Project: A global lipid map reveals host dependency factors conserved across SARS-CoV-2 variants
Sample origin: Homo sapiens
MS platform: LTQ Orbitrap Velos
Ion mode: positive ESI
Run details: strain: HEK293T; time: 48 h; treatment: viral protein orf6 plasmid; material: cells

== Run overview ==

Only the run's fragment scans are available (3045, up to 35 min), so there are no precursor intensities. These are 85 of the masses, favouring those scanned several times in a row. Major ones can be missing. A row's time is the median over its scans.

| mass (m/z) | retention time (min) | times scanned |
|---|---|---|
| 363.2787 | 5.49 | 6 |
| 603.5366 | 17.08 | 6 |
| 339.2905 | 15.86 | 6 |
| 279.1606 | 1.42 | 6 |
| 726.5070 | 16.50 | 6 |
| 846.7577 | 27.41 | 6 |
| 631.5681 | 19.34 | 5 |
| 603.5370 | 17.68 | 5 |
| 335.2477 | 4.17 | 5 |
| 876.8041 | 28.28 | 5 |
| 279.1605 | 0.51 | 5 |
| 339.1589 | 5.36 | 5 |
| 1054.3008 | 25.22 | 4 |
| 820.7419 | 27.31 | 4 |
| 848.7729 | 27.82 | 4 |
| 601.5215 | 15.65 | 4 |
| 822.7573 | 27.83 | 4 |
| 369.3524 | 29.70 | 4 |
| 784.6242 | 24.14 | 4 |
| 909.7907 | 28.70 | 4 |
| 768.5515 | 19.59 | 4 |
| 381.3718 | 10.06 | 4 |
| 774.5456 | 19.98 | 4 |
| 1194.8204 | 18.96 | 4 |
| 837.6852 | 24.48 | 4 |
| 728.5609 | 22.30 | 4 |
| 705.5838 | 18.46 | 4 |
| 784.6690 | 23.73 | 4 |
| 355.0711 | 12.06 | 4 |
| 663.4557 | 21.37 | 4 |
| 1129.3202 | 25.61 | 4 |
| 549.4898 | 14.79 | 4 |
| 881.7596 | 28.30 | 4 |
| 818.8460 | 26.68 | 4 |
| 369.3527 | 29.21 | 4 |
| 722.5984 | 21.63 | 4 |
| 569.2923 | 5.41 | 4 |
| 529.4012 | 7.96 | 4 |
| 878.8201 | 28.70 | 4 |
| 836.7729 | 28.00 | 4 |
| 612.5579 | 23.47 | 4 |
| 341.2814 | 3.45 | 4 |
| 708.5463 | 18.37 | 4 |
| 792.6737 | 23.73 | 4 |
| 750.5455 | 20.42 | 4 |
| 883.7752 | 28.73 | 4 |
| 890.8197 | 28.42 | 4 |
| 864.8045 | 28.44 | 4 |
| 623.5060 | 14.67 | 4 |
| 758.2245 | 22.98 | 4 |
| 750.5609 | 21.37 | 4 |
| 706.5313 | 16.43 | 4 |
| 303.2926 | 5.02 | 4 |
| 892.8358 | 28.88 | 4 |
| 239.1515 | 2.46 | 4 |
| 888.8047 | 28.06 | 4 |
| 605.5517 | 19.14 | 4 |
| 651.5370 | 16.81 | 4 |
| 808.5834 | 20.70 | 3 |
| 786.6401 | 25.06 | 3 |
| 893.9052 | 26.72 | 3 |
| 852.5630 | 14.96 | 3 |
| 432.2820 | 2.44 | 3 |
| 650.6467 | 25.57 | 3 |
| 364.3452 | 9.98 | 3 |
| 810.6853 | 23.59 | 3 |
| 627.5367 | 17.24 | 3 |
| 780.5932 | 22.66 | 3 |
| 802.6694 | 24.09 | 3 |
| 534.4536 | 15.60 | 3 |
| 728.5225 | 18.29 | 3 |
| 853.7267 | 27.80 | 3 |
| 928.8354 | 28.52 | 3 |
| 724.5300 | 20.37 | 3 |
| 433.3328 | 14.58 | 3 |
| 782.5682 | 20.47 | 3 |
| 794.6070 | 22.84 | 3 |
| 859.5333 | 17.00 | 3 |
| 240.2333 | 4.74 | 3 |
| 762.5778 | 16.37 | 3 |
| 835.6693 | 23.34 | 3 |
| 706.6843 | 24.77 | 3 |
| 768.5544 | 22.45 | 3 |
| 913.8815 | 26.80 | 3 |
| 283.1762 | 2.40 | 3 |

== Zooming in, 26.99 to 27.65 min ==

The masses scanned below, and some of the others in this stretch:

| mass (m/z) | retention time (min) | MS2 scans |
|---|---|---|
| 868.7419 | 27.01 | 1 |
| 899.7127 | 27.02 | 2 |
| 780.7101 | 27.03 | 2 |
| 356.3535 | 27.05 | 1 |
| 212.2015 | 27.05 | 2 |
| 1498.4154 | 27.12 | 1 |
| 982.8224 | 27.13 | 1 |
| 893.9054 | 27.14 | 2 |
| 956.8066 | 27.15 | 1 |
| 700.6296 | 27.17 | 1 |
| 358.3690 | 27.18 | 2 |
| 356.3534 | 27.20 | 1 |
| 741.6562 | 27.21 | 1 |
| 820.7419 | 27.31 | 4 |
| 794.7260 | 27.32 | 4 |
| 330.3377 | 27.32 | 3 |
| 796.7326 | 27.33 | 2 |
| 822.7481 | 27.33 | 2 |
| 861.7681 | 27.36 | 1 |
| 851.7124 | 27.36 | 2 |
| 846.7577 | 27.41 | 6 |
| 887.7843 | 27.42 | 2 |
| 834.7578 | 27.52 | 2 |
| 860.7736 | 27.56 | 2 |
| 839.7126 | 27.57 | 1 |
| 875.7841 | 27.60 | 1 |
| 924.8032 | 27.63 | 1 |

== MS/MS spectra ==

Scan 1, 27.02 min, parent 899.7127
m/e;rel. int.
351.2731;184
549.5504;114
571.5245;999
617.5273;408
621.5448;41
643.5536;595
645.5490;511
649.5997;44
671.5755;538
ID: Tentative composition C57H96NaO6+.
Annotated peaks:
617.5273 C41H70NaO2+
621.5448 C37H74NaO5+
645.5490 C41H73O5+
671.5755 C45H76NaO2+

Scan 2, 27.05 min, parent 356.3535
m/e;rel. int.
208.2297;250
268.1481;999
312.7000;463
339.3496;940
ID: Composition C22H46NO2+; not identified further. Some main peaks are unassigned, so the spectrum may be mixed.

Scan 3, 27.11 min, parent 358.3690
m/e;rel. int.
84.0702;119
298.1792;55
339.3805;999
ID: Tentative composition C22H48NO2+.

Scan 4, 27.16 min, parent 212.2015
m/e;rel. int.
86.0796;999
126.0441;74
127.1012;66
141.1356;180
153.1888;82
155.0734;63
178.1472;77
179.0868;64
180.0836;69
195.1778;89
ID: Tentative composition C13H26NO+. Some main peaks are unassigned, so the spectrum may be mixed.

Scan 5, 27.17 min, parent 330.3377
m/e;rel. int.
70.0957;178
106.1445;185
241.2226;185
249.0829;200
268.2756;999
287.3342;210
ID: Tentative composition C20H44NO2+. A better scan would help confirm this.

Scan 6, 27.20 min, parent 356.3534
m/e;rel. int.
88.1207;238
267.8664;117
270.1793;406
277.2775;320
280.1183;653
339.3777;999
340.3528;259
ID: Tentative composition C22H46NO2+.

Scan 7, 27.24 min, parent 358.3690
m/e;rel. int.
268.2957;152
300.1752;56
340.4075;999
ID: Tentative composition C22H48NO2+. Some main peaks are unassigned, so the spectrum may be mixed.

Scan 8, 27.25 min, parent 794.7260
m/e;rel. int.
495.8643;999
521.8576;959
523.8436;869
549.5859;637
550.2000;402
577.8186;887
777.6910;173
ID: Tentative composition C49H96NO6+. Some main peaks are unassigned, so the spectrum may be mixed.

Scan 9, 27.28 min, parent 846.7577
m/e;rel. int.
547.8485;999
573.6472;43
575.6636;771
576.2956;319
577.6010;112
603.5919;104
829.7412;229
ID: Composition C53H100NO6+; not identified further. A better scan would help confirm this. Some main peaks are unassigned, so the spectrum may be mixed.

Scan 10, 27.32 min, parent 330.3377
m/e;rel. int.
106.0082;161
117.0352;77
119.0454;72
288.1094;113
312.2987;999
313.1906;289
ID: Tentative composition C20H44NO2+. Some main peaks are unassigned, so the spectrum may be mixed.

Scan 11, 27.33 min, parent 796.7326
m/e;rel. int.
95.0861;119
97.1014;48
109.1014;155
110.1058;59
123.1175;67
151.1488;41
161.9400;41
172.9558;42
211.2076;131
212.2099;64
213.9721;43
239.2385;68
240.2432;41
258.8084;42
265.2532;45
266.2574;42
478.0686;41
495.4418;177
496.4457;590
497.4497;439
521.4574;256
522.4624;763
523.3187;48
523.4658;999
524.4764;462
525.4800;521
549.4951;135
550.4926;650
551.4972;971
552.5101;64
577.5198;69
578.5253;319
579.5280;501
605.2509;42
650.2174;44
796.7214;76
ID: Tentative composition C49H96NO6+. What was isolated is the M+2 isotope of that ion.

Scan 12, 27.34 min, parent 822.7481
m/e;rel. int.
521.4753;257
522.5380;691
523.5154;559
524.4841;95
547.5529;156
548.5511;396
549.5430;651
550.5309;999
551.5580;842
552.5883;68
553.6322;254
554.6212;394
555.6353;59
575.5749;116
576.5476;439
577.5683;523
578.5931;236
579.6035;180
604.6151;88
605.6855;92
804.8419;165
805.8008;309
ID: Tentative composition C51H98NO6+. What was isolated is the M+2 isotope of that ion.

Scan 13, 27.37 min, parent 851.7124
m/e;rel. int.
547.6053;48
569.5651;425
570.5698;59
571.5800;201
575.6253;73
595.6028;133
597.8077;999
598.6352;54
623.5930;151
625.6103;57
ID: Composition C53H96NaO6+; not identified further. A better scan would help confirm this.

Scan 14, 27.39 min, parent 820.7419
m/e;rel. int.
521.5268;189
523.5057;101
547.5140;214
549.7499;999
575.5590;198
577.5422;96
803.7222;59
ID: Tentative composition C51H98NO6+. Some main peaks are unassigned, so the spectrum may be mixed.

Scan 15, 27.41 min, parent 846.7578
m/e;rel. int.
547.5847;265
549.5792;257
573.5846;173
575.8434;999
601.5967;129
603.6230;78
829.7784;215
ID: Tentative composition C53H100NO6+. Some main peaks are unassigned, so the spectrum may be mixed.

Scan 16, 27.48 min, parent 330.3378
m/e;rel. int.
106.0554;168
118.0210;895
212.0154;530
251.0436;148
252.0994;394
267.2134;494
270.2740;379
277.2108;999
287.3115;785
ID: Tentative composition C20H44NO2+. Some main peaks are unassigned, so the spectrum may be mixed.

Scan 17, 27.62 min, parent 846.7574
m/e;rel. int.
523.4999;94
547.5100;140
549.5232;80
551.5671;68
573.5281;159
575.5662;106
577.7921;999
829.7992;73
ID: Tentative composition C53H100NO6+. A better scan would help confirm this. Some main peaks are unassigned, so the spectrum may be mixed.

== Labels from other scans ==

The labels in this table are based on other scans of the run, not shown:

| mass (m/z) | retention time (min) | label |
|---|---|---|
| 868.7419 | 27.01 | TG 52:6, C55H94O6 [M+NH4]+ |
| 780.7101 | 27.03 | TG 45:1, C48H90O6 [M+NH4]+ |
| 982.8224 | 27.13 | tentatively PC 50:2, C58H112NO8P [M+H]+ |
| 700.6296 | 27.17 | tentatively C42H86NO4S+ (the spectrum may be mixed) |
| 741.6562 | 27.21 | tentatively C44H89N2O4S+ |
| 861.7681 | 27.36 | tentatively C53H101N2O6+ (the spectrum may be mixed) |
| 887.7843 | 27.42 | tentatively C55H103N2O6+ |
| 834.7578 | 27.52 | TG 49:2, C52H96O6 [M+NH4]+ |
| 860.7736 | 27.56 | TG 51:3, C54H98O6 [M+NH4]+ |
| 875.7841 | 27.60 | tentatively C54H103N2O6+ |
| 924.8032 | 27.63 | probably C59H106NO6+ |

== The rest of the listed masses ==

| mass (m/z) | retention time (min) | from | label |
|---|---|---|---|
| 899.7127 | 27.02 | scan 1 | tentatively C57H96NaO6+ |
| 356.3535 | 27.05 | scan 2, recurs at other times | probably C22H46NO2+ (the spectrum may be mixed) (perhaps background, or a peak's tail) |
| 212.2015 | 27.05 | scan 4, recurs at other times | tentatively C13H26NO+ (the spectrum may be mixed) (perhaps background, or a peak's tail) |
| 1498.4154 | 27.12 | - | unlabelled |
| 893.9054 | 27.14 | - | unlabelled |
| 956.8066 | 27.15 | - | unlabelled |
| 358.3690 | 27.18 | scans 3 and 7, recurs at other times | tentatively C22H48NO2+ (perhaps background, or a peak's tail) |
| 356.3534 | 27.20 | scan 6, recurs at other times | tentatively C22H46NO2+ (perhaps background, or a peak's tail) |
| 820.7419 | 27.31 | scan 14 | tentatively C51H98NO6+ (the spectrum may be mixed) |
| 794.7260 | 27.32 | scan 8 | tentatively C49H96NO6+ (the spectrum may be mixed) |
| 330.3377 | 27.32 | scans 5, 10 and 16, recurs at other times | tentatively C20H44NO2+ (perhaps background, or a peak's tail) |
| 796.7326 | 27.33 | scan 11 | perhaps an isotope peak of C49H96NO6+ |
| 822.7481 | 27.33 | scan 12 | perhaps an isotope peak of C51H98NO6+ |
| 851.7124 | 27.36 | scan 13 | probably C53H96NaO6+ |
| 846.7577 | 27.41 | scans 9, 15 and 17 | probably C53H100NO6+ (the spectrum may be mixed) |
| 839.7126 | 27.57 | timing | probably [M+Na]+ of the molecule that gives 834.7578 (TG 49:2) |

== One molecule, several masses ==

- At 27.52 min, 2 masses probably come from one molecule, TG 49:2 (C52H96O6): 834.7578 [M+NH4]+ and 839.7126 [M+Na]+.